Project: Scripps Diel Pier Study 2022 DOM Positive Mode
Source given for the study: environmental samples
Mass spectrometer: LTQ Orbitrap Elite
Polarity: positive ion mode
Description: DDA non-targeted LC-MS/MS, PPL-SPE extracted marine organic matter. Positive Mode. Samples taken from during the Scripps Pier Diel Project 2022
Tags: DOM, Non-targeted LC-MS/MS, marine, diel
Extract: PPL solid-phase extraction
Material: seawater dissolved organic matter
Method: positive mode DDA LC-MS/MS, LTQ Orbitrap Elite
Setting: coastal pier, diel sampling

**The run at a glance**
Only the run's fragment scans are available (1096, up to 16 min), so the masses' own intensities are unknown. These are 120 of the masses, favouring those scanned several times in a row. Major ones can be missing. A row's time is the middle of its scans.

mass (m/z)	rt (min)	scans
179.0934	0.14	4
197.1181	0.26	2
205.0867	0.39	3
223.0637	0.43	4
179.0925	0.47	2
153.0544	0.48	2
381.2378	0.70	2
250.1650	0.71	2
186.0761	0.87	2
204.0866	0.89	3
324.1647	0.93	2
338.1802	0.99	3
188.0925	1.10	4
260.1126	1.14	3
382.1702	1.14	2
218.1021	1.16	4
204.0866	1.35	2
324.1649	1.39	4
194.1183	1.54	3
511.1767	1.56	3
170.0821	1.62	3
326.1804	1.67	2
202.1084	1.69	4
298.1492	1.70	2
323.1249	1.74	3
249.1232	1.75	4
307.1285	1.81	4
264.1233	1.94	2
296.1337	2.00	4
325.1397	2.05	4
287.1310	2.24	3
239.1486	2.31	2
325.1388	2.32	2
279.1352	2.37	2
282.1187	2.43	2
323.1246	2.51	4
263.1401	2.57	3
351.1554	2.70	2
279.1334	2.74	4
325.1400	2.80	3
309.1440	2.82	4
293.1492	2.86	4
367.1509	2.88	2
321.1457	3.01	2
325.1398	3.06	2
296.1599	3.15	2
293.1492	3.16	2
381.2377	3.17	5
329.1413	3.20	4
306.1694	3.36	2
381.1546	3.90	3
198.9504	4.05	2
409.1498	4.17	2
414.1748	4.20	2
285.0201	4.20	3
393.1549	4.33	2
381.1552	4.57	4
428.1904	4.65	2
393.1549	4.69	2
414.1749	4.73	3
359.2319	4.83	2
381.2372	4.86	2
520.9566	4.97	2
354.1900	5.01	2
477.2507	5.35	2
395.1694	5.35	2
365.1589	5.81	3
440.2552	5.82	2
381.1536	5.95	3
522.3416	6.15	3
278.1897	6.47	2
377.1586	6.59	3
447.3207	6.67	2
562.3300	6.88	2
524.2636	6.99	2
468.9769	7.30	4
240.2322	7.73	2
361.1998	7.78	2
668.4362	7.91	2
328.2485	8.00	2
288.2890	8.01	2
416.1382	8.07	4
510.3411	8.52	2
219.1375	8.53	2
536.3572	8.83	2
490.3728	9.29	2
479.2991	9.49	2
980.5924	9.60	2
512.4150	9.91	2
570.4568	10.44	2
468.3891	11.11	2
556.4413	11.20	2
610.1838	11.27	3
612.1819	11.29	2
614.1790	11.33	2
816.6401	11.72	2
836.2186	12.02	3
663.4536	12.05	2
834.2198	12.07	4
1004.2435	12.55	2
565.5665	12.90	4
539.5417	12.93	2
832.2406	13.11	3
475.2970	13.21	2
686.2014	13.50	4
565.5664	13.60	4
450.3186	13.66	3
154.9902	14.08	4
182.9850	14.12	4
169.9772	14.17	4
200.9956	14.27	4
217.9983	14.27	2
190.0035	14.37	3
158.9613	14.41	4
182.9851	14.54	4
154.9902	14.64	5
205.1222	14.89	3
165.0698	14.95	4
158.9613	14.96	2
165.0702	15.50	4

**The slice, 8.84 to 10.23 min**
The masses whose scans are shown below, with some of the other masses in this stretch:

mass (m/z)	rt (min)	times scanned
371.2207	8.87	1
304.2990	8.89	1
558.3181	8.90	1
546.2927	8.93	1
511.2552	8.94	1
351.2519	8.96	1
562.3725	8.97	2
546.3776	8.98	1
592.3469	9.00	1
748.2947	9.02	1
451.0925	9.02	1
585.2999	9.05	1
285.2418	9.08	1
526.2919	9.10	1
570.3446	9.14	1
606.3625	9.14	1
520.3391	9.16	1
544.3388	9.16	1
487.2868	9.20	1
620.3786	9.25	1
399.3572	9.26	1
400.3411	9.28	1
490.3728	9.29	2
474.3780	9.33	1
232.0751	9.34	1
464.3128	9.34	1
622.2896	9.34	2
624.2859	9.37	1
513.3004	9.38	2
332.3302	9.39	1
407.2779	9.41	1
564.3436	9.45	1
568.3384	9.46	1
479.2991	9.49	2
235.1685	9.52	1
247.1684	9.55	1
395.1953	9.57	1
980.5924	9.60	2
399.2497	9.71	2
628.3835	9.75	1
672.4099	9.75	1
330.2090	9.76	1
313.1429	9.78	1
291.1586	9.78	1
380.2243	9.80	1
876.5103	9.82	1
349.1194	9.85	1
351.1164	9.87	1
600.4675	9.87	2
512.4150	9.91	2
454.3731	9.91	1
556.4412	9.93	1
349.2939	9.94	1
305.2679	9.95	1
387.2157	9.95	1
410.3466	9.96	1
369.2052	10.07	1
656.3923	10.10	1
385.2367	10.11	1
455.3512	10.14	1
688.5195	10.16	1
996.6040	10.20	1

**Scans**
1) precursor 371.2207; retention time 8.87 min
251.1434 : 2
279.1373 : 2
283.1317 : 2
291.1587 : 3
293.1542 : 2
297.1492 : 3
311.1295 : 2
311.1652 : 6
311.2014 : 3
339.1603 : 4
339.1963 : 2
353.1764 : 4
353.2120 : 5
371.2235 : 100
Formula: undetermined. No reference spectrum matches.

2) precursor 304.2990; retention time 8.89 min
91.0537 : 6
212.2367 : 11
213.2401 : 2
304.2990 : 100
[M]+ of C21H38N: Benzododecinium, CCCCCCCCCCCC[N+](C)(C)Cc1ccccc1, or an isomer much like it. Class: Benzene and substituted derivatives.
Fragment ions:
304.2990 C21H38N+ precursor
212.2367 C14H30N+ (loss of C7H8)
91.0537 C7H7+

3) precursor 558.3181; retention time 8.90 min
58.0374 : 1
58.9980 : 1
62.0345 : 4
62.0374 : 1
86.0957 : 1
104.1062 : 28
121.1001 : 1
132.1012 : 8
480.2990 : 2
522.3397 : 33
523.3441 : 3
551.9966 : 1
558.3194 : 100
Mass differences fit HCl to 522.3397. By mass alone: 132.1012 C6H14NO2+, 104.1062 C5H14NO+. Formula: undetermined. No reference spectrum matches.

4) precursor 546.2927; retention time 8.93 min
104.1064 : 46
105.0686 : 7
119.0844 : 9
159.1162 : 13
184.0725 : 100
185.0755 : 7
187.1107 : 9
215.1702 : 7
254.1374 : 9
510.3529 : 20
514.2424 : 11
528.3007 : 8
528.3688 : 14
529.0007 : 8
By mass alone: 159.1162 C12H15+, 119.0844 C9H11+, 104.1064 C5H14NO+. Formula: undetermined. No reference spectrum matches.

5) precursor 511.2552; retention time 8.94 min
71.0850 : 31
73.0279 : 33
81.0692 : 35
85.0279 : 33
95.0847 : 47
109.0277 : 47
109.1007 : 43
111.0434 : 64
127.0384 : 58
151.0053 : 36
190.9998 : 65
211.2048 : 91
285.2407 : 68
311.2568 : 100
Probably SQMG 14:0, C23H44O11S, as [M+H-H2O]+.
Fragment ions:
311.2568 C19H35O3+ (loss of C4H8O7S)
285.2407 C17H33O3+
211.2048 C14H27O+
190.9998 C6H7O5S+
151.0053 C4H7O4S+
127.0384 C6H7O3+
111.0434 C6H7O2+
109.1007 C8H13+
109.0277 C6H5O2+
95.0847 C7H11+
85.0279 C4H5O2+
81.0692 C6H9+
73.0279 C3H5O2+
71.0850 C5H11+

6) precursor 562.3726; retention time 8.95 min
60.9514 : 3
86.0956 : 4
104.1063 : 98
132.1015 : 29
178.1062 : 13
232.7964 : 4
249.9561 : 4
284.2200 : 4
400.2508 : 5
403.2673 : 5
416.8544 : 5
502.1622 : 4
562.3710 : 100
[M+H]+ of C32H51NO7; a weak lead is LDGCC 22:6, CCC=CCC=CCC=CCC=CCC=CCC=CCCC(=O)OCC(O)COC(OCC[N+](C)(C)C)C(=O)[O-] or something close to it.
Fragment ions:
562.3710 C32H52NO7+ precursor
403.2673 C21H39O7+ (loss of C11H13N)
284.2200 C16H30NO3+
178.1062 C7H16NO4+
132.1015 C6H14NO2+
104.1063 C5H14NO+
86.0956 C5H12N+

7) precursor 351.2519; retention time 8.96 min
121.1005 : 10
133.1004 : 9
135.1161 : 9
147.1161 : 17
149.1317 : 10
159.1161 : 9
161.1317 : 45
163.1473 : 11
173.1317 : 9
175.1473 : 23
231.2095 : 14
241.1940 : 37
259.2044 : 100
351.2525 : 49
Probably MG 18:4, C21H34O4, as [M+H]+.
Fragment ions:
351.2525 C21H35O4+ precursor
259.2044 C18H27O+ (loss of C3H8O3)
241.1940 C18H25+
231.2095 C17H27+ (loss of C4H8O4)
175.1473 C13H19+ (loss of C8H16O4)
173.1317 C13H17+ (loss of C8H18O4)
163.1473 C12H19+ (loss of C9H16O4)
161.1317 C12H17+ (loss of C9H18O4)
159.1161 C12H15+ (loss of C9H20O4)
149.1317 C11H17+
147.1161 C11H15+
135.1161 C10H15+
133.1004 C10H13+
121.1005 C9H13+

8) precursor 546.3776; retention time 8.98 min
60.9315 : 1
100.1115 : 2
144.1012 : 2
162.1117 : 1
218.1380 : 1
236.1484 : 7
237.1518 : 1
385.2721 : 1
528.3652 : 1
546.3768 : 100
lyso-DGTS or lyso-DGTA betaine lipid; LDGTS 22:6; C32H51NO6; [M+H]+.
Fragment ions:
546.3768 C32H52NO6+ precursor
528.3652 C32H50NO5+ (loss of H2O)
385.2721 C25H37O3+ (loss of C7H15NO3)
236.1484 C10H22NO5+
218.1380 C10H20NO4+
162.1117 C7H16NO3+
144.1012 C7H14NO2+
100.1115 C6H14N+

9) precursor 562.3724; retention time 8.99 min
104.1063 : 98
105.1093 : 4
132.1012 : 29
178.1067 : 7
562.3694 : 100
[M+H]+ of C32H51NO7; a weak lead is LDGCC 22:6, CCC=CCC=CCC=CCC=CCC=CCC=CCCC(=O)OCC(O)COC(OCC[N+](C)(C)C)C(=O)[O-] or something close to it.
Fragment ions:
562.3694 C32H52NO7+ precursor
178.1067 C7H16NO4+
132.1012 C6H14NO2+
104.1063 C5H14NO+

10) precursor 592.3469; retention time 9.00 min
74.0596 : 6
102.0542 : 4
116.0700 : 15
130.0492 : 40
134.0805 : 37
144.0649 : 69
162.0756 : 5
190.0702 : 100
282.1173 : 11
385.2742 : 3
Ranked ion formulas (unconfirmed): C32H50NO9+, score 0.79. Assuming C32H50NO9+: fragment formulas: 282.1173 C10H20NO8+, 190.0702 C7H12NO5+, 162.0756 C6H12NO4+. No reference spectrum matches.

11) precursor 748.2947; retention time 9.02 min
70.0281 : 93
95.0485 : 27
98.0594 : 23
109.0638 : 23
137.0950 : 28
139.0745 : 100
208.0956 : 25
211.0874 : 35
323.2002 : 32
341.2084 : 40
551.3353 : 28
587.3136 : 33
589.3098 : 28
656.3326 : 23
By mass alone: 70.0281 C3H4NO+. Formula: undetermined. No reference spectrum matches.

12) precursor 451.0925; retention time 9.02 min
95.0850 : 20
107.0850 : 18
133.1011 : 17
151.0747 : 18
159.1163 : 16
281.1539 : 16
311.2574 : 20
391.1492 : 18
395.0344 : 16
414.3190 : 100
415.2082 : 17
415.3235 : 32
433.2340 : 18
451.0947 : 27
By mass alone: 159.1163 C12H15+, 133.1011 C10H13+, 107.0850 C8H11+, 95.0850 C7H11+. Formula: undetermined. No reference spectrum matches.

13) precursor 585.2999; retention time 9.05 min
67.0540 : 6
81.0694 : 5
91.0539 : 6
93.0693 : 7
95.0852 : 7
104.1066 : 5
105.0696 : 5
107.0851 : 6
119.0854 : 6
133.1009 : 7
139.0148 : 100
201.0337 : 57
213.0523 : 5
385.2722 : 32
By mass alone: 133.1009 C10H13+, 119.0854 C9H11+, 107.0851 C8H11+, 105.0696 C8H9+, 95.0852 C7H11+, 93.0693 C7H9+, 91.0539 C7H7+, 67.0540 C5H7+. Formula: undetermined. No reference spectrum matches.

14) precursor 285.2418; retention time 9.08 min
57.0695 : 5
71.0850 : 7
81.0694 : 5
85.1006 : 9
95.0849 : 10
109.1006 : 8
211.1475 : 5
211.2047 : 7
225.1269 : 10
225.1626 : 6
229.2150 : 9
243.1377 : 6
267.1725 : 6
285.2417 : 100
Ion formula C17H33O3+; adduct and structure open. A better scan would help confirm this.

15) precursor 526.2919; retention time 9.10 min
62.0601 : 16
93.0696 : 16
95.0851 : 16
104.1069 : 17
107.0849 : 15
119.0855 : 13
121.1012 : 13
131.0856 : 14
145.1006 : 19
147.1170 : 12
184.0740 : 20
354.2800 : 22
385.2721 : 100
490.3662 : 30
Ion formula C27H45NO7P+; adduct and structure open. Class: Glycerophospholipids.
Fragment ions:
385.2721 C25H37O3+ (loss of C2H8NO4P)
147.1170 C11H15+
145.1006 C11H13+
131.0856 C10H11+
121.1012 C9H13+
119.0855 C9H11+
107.0849 C8H11+
104.1069 C5H14NO+
95.0851 C7H11+
93.0696 C7H9+
62.0601 C2H8NO+

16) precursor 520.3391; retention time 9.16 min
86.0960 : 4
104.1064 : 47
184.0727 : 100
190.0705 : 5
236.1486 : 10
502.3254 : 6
lysophosphatidylcholine; LPC 18:2; C26H50NO7P; [M+H]+. Double-bond position and branching are not determined.
Fragment ions:
502.3254 C26H49NO6P+ (loss of H2O)
184.0727 C5H15NO4P+
104.1064 C5H14NO+

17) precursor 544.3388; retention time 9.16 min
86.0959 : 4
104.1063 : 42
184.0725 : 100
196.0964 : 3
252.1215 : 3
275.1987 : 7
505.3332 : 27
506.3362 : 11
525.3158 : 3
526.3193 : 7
[M+H]+ of LPC 20:4, C28H50NO7P (rule-based lipid annotation). Double-bond position and branching are not determined.
Fragment ions:
275.1987 C18H27O2+
184.0725 C5H15NO4P+
104.1063 C5H14NO+
86.0959 C5H12N+

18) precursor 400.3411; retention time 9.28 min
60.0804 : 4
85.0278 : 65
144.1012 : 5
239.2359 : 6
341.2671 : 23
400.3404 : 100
Ion formula C23H46NO4+; adduct and structure open. Class: Fatty Acyls.
Fragment ions:
400.3404 C23H46NO4+ precursor
341.2671 C20H37O4+ (loss of C3H9N)
239.2359 C16H31O+ (loss of C7H15NO3)
144.1012 C7H14NO2+
85.0278 C4H5O2+
60.0804 C3H10N+

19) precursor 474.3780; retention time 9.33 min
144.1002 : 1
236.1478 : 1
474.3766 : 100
Ion formula C26H52NO6+; adduct and structure open. Class: Carboxylic acids and derivatives.
Fragment ions:
474.3766 C26H52NO6+ precursor
236.1478 C10H22NO5+

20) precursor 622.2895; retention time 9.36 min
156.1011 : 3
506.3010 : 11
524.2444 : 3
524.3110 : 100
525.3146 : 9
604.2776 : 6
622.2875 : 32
Formula C36H42F2NO4P ([M+H]+), rings plus double bonds: 16. No structure assigned.
Fragment ions:
622.2875 C36H43F2NO4P+ precursor
604.2776 C36H41F2NO3P+ (loss of H2O)
524.3110 C36H40F2N+ (loss of H3PO4)

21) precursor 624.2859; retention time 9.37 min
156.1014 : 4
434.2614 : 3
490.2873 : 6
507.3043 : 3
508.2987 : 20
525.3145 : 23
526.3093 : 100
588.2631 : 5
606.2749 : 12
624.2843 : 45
Formula only (level 4): ion C36H44ClFNO5+; adduct uncertain.
Fragment ions:
624.2843 C36H44ClFNO5+ precursor
606.2749 C36H42ClFNO4+ (loss of H2O)
588.2631 C36H40ClFNO3+ (loss of 2 H2O)
526.3093 C35H41FNO2+ (loss of CH3ClO3)
525.3145 C36H42FO2+ (loss of H2ClNO3)
508.2987 C35H39FNO+
156.1014 C8H14NO2+

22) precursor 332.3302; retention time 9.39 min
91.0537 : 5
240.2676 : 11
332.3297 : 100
[M]+ of C23H42N: Benzyl-dimethyl-tetradecylammonium, CCCCCCCCCCCCCC[N+](C)(C)Cc1ccccc1, or an isomer much like it.
Fragment ions:
332.3297 C23H42N+ precursor
240.2676 C16H34N+ (loss of C7H8)
91.0537 C7H7+

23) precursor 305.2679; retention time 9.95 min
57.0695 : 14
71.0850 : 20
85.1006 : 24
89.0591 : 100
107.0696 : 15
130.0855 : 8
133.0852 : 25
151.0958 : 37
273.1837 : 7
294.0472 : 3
[M+H]+ of C17H36O4; a weak lead is 2-[2-(2-undecoxyethoxy)ethoxy]ethanol, CCCCCCCCCCCOCCOCCOCCO or something close to it. Class: Organooxygen compounds.
Fragment ions:
151.0958 C6H15O4+ (loss of C11H22)
107.0696 C4H11O3+ (loss of C13H26O)
85.1006 C6H13+
71.0850 C5H11+
57.0695 C4H9+

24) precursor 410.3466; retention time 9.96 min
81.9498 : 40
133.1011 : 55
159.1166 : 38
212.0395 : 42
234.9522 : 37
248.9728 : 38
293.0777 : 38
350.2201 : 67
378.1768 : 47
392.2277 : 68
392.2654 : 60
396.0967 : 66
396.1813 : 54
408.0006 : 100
Best ion formula, uncertain: C21H48NO6+. A better scan would help confirm this.

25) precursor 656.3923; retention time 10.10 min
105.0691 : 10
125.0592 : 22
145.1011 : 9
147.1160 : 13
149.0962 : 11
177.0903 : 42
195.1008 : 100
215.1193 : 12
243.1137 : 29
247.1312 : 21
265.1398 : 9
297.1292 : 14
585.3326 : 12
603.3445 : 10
By mass alone: 149.0962 C10H13O+, 147.1160 C11H15+, 145.1011 C11H13+, 125.0592 C7H9O2+, 105.0691 C8H9+. Formula: undetermined. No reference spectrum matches.

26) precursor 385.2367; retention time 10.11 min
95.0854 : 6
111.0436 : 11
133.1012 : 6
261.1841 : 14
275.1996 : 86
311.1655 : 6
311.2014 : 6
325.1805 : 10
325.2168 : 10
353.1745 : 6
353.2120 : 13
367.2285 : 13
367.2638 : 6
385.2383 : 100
By mass alone: 133.1012 C10H13+, 111.0436 C6H7O2+, 95.0854 C7H11+. Formula: undetermined. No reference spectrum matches.

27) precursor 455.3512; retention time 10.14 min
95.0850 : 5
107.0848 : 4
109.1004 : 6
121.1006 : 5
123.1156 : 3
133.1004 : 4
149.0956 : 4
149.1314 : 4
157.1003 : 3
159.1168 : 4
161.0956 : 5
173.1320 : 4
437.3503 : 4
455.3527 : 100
Likely formula C30H46O3 ([M+H]+, ion C30H47O3+).
Fragment ions:
455.3527 C30H47O3+ precursor
173.1320 C13H17+
161.0956 C11H13O+
159.1168 C12H15+
157.1003 C12H13+
149.1314 C11H17+
149.0956 C10H13O+
133.1004 C10H13+
123.1156 C9H15+
121.1006 C9H13+
109.1004 C8H13+
107.0848 C8H11+
95.0850 C7H11+

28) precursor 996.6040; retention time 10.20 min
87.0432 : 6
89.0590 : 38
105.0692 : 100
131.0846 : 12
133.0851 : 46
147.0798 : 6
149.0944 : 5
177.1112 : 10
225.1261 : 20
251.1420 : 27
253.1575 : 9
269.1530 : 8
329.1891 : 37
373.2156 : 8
By mass alone: 131.0846 C10H11+, 105.0692 C8H9+, 89.0590 C4H9O2+, 87.0432 C4H7O2+. Formula: undetermined. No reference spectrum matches.

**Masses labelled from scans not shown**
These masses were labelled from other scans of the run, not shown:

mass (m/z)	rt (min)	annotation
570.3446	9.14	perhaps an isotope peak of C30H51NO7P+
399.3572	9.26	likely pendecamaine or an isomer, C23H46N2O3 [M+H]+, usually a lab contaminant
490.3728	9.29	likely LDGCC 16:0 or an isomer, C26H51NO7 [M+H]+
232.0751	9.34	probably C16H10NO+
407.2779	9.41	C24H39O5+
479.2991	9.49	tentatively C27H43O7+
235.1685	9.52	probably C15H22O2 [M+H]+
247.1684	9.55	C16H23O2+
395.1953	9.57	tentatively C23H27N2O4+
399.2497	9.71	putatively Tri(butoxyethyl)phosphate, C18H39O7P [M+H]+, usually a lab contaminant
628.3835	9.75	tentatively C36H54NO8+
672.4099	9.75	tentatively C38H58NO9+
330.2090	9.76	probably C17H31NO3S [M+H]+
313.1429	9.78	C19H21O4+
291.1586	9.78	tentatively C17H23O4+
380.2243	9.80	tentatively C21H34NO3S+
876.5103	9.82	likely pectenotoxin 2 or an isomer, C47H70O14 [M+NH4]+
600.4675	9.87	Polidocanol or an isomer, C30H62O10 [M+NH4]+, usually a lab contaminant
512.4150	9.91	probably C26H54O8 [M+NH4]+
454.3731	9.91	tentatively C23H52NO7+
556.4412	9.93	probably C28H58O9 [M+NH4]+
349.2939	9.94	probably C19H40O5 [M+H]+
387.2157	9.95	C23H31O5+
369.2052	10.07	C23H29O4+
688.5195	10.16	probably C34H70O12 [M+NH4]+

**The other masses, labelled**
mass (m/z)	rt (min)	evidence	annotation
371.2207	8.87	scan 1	unassigned
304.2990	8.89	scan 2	Benzododecinium or an isomer, C21H38N [M]+, usually a lab contaminant
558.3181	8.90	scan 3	unassigned
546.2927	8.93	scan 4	unassigned
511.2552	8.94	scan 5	likely SQMG 14:0, C23H44O11S [M+H-H2O]+
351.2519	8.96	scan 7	likely MG 18:4, C21H34O4 [M+H]+
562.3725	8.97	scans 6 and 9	tentatively LDGCC 22:6 or an isomer, C32H51NO7 [M+H]+
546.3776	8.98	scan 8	LDGTS 22:6, C32H51NO6 [M+H]+
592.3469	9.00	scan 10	unassigned
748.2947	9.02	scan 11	unassigned
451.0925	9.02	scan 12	unassigned
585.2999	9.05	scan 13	unassigned
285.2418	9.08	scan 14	probably C17H33O3+
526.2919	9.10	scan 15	C27H45NO7P+
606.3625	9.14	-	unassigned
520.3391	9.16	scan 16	LPC 18:2, C26H50NO7P [M+H]+
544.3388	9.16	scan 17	LPC 20:4, C28H50NO7P [M+H]+
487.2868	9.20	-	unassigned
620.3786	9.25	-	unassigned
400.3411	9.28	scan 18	C23H46NO4+
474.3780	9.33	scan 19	C26H52NO6+
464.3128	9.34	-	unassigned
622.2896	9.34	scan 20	probably C36H42F2NO4P [M+H]+
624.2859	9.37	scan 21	C36H44ClFNO5+
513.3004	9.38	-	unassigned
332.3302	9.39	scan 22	Benzyl-dimethyl-tetradecylammonium or an isomer, C23H42N [M]+, usually a lab contaminant
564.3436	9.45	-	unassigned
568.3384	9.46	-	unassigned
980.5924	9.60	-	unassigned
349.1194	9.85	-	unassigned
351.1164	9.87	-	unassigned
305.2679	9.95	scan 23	tentatively 2-[2-(2-undecoxyethoxy)ethoxy]ethanol or an isomer, C17H36O4 [M+H]+, usually a lab contaminant
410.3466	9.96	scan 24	tentatively C21H48NO6+
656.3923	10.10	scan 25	unassigned
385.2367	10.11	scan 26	unassigned
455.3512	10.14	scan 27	probably C30H46O3 [M+H]+
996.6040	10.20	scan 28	unassigned